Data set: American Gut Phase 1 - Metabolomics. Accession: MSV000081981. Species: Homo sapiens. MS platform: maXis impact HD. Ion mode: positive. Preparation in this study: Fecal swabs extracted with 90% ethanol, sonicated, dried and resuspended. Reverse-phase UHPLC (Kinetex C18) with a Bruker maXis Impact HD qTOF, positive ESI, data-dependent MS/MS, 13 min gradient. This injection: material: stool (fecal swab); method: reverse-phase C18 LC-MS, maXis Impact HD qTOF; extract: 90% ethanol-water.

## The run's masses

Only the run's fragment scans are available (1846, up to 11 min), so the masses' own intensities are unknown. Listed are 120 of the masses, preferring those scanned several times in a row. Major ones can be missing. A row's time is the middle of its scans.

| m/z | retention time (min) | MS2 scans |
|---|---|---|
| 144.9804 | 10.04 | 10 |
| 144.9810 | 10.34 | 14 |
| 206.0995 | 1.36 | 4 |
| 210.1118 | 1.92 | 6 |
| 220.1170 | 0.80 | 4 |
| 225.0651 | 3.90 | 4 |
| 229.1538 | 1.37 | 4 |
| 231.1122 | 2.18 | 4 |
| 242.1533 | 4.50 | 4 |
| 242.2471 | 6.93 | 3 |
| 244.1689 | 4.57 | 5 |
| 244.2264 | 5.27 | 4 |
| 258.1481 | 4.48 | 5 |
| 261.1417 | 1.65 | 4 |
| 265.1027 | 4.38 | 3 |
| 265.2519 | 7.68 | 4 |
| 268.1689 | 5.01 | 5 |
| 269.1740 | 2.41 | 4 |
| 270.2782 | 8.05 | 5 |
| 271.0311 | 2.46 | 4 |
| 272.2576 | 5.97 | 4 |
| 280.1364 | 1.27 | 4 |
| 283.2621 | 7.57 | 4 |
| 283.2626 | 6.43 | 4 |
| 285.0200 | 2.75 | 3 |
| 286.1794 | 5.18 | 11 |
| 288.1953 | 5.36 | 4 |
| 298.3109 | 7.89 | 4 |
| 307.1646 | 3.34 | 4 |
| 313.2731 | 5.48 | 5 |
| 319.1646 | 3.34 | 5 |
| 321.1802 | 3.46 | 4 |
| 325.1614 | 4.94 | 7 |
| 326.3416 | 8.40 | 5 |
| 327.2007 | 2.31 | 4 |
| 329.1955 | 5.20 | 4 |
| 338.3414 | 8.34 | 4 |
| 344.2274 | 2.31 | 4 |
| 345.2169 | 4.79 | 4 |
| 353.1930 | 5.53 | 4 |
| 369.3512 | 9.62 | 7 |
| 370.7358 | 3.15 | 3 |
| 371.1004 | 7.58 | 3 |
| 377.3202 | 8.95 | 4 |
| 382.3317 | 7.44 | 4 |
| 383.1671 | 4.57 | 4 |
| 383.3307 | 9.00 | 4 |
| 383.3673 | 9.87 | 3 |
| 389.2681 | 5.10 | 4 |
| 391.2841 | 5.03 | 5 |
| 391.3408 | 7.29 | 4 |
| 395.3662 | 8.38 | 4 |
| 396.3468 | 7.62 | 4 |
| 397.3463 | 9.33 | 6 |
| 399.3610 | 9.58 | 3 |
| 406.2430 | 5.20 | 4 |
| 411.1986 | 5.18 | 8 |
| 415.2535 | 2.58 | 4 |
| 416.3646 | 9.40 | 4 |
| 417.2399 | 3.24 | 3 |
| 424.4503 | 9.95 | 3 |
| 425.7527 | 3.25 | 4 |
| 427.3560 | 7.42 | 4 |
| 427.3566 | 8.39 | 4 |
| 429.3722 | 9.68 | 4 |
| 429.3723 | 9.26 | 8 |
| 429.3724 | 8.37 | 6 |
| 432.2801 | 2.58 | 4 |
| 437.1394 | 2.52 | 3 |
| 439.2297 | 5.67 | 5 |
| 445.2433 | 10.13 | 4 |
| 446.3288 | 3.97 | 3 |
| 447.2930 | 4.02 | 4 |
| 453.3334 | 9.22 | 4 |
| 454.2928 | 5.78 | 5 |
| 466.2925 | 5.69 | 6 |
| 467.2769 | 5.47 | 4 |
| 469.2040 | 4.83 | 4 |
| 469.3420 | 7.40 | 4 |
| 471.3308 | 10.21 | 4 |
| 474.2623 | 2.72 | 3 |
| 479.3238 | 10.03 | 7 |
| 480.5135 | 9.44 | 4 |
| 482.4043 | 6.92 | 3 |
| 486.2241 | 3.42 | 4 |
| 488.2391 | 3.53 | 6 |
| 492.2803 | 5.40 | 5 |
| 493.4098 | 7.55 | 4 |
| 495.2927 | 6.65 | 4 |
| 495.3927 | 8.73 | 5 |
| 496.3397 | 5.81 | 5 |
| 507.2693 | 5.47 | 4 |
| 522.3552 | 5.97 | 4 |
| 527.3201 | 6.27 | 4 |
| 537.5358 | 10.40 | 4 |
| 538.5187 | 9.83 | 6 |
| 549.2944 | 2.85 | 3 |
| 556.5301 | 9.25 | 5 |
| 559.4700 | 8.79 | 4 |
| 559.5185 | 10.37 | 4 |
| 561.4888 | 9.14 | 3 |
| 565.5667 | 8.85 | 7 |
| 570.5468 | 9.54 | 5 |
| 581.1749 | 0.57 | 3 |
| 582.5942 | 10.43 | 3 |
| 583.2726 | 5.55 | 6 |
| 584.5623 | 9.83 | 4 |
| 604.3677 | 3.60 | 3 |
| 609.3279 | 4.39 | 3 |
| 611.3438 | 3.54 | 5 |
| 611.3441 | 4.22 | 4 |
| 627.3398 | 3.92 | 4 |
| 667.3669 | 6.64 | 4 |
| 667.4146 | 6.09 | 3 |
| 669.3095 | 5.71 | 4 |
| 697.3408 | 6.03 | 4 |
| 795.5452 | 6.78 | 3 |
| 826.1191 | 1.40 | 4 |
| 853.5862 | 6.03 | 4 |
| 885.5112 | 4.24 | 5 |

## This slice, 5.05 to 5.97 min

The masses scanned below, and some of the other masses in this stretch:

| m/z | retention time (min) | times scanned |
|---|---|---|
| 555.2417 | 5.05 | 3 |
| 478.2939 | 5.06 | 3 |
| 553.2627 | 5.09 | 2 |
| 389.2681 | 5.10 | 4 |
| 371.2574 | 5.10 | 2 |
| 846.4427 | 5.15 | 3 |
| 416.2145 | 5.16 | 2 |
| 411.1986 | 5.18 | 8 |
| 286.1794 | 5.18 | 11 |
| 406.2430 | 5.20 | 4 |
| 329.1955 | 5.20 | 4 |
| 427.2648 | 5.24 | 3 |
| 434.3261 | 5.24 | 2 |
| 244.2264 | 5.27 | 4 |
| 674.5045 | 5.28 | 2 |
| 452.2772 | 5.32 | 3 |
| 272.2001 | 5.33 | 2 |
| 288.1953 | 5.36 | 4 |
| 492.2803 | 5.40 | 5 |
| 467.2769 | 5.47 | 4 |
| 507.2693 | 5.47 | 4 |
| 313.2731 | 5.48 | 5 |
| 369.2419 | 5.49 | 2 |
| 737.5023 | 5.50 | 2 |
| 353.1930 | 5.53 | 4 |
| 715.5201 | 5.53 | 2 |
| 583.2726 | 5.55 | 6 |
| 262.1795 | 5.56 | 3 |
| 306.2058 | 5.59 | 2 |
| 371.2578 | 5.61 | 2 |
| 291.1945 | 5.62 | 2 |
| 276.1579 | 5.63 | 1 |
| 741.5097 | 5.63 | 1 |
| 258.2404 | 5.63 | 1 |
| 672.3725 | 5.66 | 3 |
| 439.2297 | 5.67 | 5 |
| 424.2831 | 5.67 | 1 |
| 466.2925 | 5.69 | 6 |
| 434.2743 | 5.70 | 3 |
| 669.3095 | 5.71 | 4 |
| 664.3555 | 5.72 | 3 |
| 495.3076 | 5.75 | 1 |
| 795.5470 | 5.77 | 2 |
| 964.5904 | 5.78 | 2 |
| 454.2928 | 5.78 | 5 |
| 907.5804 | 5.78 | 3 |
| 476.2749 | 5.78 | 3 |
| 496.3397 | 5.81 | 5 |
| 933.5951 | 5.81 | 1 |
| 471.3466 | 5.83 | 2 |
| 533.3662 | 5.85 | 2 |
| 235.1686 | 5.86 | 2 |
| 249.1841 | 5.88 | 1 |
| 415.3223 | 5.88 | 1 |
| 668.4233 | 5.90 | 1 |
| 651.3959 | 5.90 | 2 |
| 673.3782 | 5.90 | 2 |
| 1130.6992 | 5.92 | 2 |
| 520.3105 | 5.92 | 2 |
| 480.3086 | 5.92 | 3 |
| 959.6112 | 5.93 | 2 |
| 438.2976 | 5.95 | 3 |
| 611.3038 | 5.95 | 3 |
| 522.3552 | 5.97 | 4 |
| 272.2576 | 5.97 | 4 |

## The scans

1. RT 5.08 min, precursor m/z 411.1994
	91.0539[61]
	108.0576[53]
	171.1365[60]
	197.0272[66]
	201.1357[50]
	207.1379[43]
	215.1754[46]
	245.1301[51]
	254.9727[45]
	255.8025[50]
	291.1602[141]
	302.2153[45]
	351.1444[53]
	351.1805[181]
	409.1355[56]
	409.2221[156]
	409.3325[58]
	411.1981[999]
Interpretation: Tentative composition C19H32NaO8+. This scan alone may not settle the call.

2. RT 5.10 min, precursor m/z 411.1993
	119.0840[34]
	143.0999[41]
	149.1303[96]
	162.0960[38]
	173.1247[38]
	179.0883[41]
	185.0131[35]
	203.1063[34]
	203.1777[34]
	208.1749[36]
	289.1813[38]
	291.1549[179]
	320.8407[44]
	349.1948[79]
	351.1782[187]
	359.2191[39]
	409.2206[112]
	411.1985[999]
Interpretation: Tentative composition C19H32NaO8+. This scan alone may not settle the call.

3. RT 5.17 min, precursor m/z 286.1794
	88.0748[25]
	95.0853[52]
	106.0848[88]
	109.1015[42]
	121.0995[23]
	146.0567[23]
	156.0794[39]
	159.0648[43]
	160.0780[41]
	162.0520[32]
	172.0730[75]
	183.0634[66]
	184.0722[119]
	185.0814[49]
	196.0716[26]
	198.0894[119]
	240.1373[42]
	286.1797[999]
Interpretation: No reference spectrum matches. No confident formula. Losses from the precursor: C2H6O to 240.1373. By mass alone: 156.0794 C11H10N+, 109.1015 C8H13+, 106.0848 C4H12NO2+, 95.0853 C7H11+, 88.0748 C4H10NO+.

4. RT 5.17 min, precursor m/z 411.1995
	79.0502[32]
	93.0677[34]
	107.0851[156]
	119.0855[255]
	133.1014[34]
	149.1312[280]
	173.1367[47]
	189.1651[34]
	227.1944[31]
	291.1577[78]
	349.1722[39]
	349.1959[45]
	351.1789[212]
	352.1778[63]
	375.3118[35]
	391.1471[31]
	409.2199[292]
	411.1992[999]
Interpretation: Fragment formulas: 149.1312 C11H17+, 119.0855 C9H11+. Likely formula C19H32O8 ([M+Na]+, ion C19H32NaO8+). Estimated probability 0.89.

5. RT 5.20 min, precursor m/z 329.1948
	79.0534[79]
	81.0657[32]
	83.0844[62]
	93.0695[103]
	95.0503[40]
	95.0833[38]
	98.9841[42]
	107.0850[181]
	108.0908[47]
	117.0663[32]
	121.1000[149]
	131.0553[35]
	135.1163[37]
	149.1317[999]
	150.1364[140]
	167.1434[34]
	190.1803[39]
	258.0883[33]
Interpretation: Likely formula C17H28O6 ([M+H]+, ion C17H29O6+). Estimated probability 0.86. Class: Carboxylic acids and derivatives.

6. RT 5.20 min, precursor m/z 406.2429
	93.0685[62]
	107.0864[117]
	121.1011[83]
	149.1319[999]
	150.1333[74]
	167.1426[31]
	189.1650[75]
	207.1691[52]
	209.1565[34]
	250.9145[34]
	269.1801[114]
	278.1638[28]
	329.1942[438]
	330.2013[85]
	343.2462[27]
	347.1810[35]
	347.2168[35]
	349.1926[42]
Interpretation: Appears at about the same time as scan 4, and together they fit one molecule, C19H32O8, as [M+Na]+ there and [M+NH4]+ here. So this ion is probably C19H36NO8+.

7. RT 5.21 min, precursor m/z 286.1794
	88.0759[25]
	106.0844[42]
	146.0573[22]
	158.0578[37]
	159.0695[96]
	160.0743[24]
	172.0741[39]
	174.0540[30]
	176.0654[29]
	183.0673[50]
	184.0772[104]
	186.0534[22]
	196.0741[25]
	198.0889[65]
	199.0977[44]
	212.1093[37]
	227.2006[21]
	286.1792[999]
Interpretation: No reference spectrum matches. No confident formula. By mass alone: 88.0759 C4H10NO+.

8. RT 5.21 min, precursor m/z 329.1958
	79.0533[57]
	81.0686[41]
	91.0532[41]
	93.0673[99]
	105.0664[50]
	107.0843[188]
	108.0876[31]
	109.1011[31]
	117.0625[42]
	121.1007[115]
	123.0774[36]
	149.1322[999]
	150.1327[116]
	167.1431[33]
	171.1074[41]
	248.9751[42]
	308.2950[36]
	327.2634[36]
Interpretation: Likely formula C17H28O6 ([M+H]+, ion C17H29O6+). Estimated probability 0.87. Class: Carboxylic acids and derivatives.

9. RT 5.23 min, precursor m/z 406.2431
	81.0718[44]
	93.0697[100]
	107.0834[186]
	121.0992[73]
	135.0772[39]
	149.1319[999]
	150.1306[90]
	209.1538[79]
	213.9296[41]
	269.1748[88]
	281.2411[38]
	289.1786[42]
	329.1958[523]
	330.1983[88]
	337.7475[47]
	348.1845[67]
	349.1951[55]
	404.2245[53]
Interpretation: Appears at about the same time as scan 4, and together they fit one molecule, C19H32O8, as [M+Na]+ there and [M+NH4]+ here. That would make the ion C19H36NO8+.

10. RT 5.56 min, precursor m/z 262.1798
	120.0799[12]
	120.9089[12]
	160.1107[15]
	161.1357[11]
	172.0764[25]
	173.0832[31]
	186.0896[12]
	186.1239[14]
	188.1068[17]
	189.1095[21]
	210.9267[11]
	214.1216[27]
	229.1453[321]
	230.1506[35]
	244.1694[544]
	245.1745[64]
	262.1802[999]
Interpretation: Likely formula C16H23NO2 ([M+H]+, ion C16H24NO2+). Estimated probability 0.93.

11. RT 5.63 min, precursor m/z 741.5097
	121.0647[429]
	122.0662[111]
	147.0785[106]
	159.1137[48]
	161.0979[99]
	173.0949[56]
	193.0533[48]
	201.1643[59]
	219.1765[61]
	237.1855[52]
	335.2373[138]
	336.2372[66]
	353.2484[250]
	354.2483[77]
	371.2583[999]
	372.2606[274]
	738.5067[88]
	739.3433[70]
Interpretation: Possibly a dimer of the ion at 371.2583. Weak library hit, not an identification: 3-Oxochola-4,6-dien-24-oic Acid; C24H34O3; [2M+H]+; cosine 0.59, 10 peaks. No confident formula. By mass alone: 121.0647 C8H9O+.

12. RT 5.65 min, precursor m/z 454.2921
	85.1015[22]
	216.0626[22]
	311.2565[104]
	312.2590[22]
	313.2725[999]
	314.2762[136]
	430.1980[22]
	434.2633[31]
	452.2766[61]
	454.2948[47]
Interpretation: [M+H]+ of LPE 16:0, C21H44NO7P (rule-based lipid annotation). The spectrum gives chain length, not branching or attachment site.

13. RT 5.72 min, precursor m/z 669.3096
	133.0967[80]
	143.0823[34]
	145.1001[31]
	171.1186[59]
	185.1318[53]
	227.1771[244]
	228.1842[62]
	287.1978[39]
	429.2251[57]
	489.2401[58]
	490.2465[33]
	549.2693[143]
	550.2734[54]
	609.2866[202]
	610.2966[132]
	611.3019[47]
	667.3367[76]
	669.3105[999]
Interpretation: Assigned ions: 549.2693 C29H41O10+, 489.2401 C25H38NaO8+, 429.2251 C23H34NaO6+. Tentative composition C31H50NaO14+. Estimated probability 0.71.

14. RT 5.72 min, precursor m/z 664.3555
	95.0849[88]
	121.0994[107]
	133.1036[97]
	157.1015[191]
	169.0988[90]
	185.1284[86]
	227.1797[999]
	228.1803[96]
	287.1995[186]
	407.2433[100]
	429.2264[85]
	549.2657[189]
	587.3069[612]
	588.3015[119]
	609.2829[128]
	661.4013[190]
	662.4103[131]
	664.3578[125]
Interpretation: Tentative composition C31H54NO14+. Another ion of the same compound would help confirm this. Estimated probability 0.71.

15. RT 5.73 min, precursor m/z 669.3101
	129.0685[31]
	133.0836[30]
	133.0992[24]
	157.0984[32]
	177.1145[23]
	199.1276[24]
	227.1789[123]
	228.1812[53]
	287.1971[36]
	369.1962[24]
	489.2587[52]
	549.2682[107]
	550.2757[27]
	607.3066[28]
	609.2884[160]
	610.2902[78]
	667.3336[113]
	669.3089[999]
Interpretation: Tentative composition C31H50NaO14+. Estimated probability 0.71.

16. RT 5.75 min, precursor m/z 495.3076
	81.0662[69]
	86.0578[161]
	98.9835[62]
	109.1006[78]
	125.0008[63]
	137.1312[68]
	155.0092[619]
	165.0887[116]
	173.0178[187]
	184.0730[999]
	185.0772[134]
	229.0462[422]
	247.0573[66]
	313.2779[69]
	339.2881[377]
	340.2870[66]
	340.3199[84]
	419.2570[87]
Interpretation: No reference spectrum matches. No confident formula. By mass alone: 137.1312 C10H17+, 109.1006 C8H13+.

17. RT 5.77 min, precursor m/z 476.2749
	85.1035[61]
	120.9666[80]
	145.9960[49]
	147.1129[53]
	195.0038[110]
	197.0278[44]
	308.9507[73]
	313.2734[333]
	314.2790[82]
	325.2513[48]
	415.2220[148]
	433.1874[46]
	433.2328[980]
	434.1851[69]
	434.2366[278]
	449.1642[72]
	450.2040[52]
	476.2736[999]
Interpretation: Appears at about the same time as scan 12, and the two masses fit one molecule, C21H44NO7P, as [M+H]+ there and [M+Na]+ here. Assigned product ions: 433.2328 C19H39NaO7P+, 415.2220 C19H37NaO6P+, 313.2734 C19H37O3+, 145.9960 C2H6NNaO3P+. Likely the lipid LPE 16:0 (C21H44NO7P, [M+Na]+). Estimated probability 0.73.

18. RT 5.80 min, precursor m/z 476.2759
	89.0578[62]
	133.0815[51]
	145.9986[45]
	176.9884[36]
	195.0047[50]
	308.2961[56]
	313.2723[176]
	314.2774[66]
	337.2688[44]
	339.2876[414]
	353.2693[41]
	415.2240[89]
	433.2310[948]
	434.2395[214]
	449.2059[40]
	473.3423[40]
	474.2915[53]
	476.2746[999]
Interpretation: Appears at about the same time as scan 12, and together they fit one molecule, C21H44NO7P, as [M+H]+ there and [M+Na]+ here. Fragment formulas: 433.2310 C19H39NaO7P+, 337.2688 C19H38NaO3+, 313.2723 C19H37O3+, 145.9986 C4H5NO3P+. A weak lead: LPE 16:0, C21H44NO7P, [M+Na]+. Estimated probability 0.58.

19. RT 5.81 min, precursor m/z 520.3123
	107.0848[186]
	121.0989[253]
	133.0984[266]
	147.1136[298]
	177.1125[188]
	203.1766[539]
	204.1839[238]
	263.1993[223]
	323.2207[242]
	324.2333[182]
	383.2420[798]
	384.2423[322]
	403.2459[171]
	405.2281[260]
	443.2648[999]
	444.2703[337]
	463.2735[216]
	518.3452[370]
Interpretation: Tentative composition C25H46NO10+. This scan alone may not settle the call.

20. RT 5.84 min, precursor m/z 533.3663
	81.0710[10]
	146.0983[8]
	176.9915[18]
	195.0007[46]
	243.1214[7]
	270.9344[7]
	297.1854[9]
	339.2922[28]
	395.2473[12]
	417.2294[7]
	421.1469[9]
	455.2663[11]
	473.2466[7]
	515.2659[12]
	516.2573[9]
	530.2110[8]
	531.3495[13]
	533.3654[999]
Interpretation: Tentative composition C32H53O4S+. This scan alone may not settle the call.

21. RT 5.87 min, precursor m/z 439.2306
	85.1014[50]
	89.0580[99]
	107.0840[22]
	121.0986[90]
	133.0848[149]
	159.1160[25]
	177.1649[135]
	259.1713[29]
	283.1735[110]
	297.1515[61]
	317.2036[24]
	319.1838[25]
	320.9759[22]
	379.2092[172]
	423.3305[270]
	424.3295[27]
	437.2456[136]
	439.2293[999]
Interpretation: Likely formula C21H36O8 ([M+Na]+, ion C21H36NaO8+).

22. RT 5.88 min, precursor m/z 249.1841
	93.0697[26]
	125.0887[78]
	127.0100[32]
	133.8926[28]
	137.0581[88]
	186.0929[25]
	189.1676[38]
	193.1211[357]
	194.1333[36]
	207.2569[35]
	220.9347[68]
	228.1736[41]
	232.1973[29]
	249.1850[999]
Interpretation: Assigned product ions: 193.1211 C12H17O2+, 137.0581 C8H9O2+. Tentative composition C16H25O2+. Estimated probability 0.89.
Structure candidates for C16H24O2 [M+H]+, most likely first: 16% 3',5'-Bis(tert-butyl)-4'-hydroxyacetophenone, CC(=O)c1cc(C(C)(C)C)c(O)c(C(C)(C)C)c1; 5% 2-(3-methylbut-2-enyl)-4-pentylbenzene-1,3-diol, CCCCCc1ccc(O)c(CC=C(C)C)c1O; 4% 5-tert-butyl-2,2,7-trimethyl-3,4-dihydrochromen-6-ol, Cc1cc2c(c(C(C)(C)C)c1O)CCC(C)(C)O2; 75% not listed

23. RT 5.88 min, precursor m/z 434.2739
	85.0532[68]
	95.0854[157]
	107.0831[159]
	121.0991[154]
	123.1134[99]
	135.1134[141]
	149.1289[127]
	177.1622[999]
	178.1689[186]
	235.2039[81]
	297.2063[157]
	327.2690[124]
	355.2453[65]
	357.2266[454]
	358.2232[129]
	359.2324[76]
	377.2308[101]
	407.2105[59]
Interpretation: Appears at about the same time as scan 21, and together they fit one molecule, C21H36O8, as [M+Na]+ there and [M+NH4]+ here. So this ion is probably C21H40NO8+.

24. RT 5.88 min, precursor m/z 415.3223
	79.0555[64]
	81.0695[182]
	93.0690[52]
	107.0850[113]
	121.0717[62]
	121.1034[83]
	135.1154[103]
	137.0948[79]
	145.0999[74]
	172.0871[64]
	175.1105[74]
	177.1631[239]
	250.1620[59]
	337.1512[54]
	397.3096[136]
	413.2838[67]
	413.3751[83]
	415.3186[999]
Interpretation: Tentative composition C27H43O3+. This scan alone may not settle the call.

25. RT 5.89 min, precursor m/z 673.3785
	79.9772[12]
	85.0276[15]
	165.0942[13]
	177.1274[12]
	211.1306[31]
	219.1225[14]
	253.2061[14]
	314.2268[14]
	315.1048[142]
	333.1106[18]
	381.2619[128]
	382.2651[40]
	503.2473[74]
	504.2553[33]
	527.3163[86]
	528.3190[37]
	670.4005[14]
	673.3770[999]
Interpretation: Fragments: 503.2473 C24H39O11+, 381.2619 C22H37O5+. Tentatively Rha-Rha-C10-C10, CCCCCCCC(CC(=O)O)OC(=O)CC(CCCCCCC)OC1OC(C)C(O)C(O)C1OC1OC(C)C(O)C(O)C1O or a related isomer (C32H58O13, [M+Na]+). Estimated probability 0.63. Class: Fatty Acyls.

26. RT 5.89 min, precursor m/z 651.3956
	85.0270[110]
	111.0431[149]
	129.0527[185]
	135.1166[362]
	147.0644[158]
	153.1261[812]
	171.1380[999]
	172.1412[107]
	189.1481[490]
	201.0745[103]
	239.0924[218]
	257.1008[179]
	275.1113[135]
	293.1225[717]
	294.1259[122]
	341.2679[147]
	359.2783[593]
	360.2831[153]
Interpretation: Elutes with scan 25, and together they fit one molecule, C32H58O13, as [M+Na]+ there and [M+H]+ here. The ion is then C32H59O13+.
Structure candidates for C32H58O13 [M+H]+, most likely first: 49% Rha-Rha-C10-C10, CCCCCCCC(CC(=O)O)OC(=O)CC(CCCCCCC)OC1OC(C)C(O)C(O)C1OC1OC(C)C(O)C(O)C1O; 8% CCCCCCCC(CC(=O)O)OC(=O)CC(CCCCCCC)OC1OC(C)C(O)C(OC2OC(C)C(O)C(O)C2O)C1O; 43% not listed

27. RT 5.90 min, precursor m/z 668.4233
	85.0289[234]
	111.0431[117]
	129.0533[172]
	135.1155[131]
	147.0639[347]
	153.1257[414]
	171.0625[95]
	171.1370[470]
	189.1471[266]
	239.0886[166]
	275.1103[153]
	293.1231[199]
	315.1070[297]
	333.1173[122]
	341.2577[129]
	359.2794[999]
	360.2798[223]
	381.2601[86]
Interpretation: Appears at about the same time as scan 25, and together they fit one molecule, C32H58O13, as [M+Na]+ there and [M+NH4]+ here. The ion is then C32H62NO13+.

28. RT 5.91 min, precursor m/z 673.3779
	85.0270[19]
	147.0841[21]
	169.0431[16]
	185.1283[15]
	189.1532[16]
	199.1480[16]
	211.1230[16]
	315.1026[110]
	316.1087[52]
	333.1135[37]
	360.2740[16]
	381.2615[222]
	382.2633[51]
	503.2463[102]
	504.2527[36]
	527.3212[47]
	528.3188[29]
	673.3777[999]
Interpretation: Assigned product ions: 527.3212 C28H47O9+, 333.1135 C12H22NaO9+, 315.1026 C12H20NaO8+, 199.1480 C15H19+, 85.0270 C4H5O2+. Tentatively Rha-Rha-C10-C10, CCCCCCCC(CC(=O)O)OC(=O)CC(CCCCCCC)OC1OC(C)C(O)C(O)C1OC1OC(C)C(O)C(O)C1O or a related isomer (C32H58O13, [M+Na]+). Estimated probability 0.62.

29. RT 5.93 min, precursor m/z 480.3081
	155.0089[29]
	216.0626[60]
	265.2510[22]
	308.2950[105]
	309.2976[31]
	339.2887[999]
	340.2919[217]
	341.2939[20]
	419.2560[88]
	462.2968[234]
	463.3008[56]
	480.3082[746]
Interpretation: Level 3: LPE 18:1 | C23H46NO7P | [M+H]+. Double-bond position and branching are not determined.

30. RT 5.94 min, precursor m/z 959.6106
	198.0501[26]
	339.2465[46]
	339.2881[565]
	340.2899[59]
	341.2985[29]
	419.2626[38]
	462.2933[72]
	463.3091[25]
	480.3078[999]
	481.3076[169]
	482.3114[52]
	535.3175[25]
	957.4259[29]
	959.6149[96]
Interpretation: Appears at about the same time as scan 29, and together they fit one molecule, C23H46NO7P, as [M+H]+ there and [2M+H]+ here. The ion is then C46H93N2O14P2+.

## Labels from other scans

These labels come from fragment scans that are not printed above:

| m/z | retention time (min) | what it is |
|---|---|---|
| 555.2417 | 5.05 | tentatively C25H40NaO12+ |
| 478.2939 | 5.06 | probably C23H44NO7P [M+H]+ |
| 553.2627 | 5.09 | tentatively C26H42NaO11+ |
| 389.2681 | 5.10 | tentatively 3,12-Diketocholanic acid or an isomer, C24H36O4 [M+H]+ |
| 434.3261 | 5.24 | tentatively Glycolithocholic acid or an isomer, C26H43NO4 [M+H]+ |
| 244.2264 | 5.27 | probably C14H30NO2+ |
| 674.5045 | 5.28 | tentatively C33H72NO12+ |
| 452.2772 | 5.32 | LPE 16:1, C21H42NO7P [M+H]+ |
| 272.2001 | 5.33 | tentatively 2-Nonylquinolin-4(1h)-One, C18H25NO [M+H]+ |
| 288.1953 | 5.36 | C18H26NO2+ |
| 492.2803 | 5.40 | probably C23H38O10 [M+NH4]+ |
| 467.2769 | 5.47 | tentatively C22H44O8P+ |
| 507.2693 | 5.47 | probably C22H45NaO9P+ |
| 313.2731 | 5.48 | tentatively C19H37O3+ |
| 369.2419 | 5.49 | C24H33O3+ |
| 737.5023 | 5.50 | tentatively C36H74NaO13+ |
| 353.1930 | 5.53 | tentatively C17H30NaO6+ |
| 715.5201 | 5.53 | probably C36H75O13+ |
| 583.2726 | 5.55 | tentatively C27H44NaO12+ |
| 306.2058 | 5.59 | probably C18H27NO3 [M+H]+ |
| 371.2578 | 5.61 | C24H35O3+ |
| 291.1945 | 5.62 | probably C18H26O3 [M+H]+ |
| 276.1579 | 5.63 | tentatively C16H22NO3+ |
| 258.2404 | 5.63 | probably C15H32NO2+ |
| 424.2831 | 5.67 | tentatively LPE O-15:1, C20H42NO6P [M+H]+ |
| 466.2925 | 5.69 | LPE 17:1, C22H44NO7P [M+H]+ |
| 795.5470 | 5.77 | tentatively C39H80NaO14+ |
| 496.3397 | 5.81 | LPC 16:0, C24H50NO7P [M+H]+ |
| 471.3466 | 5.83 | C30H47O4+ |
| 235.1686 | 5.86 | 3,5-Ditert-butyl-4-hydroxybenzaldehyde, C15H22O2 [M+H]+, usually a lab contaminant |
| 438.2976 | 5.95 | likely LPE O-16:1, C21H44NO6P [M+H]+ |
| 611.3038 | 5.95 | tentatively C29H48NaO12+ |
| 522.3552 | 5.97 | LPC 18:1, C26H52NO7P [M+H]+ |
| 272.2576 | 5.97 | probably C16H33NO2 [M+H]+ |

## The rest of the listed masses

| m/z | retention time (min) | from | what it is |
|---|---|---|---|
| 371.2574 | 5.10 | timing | probably [M+H-H2O]+ of the molecule that gives 389.2681 (tentatively 3,12-Diketocholanic acid or an isomer) |
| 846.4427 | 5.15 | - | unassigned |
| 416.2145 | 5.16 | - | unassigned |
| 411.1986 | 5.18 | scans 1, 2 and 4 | probably C19H32O8 [M+Na]+ |
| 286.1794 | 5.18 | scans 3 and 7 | unassigned |
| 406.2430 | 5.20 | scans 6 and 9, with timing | probably [M+NH4]+ of the molecule that gives 411.1986 (C19H32O8) |
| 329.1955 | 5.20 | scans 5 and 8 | probably C17H28O6 [M+H]+ |
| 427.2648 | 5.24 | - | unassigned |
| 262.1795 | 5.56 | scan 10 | probably C16H23NO2 [M+H]+ |
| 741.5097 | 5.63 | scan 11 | unassigned |
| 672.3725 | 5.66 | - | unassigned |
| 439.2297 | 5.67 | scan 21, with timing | probably [M+Na]+ of the molecule that gives 434.2743 (C21H36O8) |
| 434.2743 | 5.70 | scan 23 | probably C21H36O8 [M+NH4]+ |
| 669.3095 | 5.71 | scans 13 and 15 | tentatively C31H50NaO14+ |
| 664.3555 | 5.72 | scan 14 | tentatively C31H54NO14+ |
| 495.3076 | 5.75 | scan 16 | unassigned |
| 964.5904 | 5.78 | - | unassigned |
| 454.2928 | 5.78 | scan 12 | LPE 16:0, C21H44NO7P [M+H]+ |
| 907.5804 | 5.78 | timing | probably [2M+H]+ of the molecule that gives 454.2928 (LPE 16:0) |
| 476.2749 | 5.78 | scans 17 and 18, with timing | probably [M+Na]+ of the molecule that gives 454.2928 (LPE 16:0) |
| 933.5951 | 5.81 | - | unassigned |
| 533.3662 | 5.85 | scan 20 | tentatively C32H53O4S+ |
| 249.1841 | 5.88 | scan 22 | tentatively C16H25O2+ |
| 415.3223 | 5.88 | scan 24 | tentatively C27H43O3+ |
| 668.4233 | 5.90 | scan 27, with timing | probably [M+NH4]+ of the molecule that gives 673.3782 (tentatively Rha-Rha-C10-C10 or an isomer) |
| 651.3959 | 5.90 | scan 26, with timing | probably [M+H]+ of the molecule that gives 673.3782 (tentatively Rha-Rha-C10-C10 or an isomer) |
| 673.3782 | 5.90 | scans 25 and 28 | tentatively Rha-Rha-C10-C10 or an isomer, C32H58O13 [M+Na]+ |
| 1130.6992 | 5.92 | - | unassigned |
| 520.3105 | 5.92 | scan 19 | tentatively C25H46NO10+ |
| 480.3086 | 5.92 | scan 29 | LPE 18:1, C23H46NO7P [M+H]+ |
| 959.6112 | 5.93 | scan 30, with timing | probably [2M+H]+ of the molecule that gives 480.3086 (LPE 18:1) |

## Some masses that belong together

- At 5.10 min, 2 masses probably come from one molecule, tentatively 3,12-Diketocholanic acid or an isomer (C24H36O4): 389.2681 [M+H]+ and 371.2574 [M+H-H2O]+.
- At 5.18 min, 2 masses probably come from one molecule, C19H32O8: 411.1986 [M+Na]+ and 406.2430 [M+NH4]+.
- At 5.70 min, 2 masses probably come from one molecule, C21H36O8: 434.2743 [M+NH4]+ and 439.2297 [M+Na]+.
- At 5.78 min, 3 masses probably come from one molecule, LPE 16:0 (C21H44NO7P): 454.2928 [M+H]+, 476.2749 [M+Na]+ and 907.5804 [2M+H]+.
- At 5.90 min, 3 masses probably come from one molecule, tentatively Rha-Rha-C10-C10 or an isomer (C32H58O13): 673.3782 [M+Na]+, 651.3959 [M+H]+ and 668.4233 [M+NH4]+.
- At 5.92 min, 2 masses probably come from one molecule, LPE 18:1 (C23H46NO7P): 480.3086 [M+H]+ and 959.6112 [2M+H]+.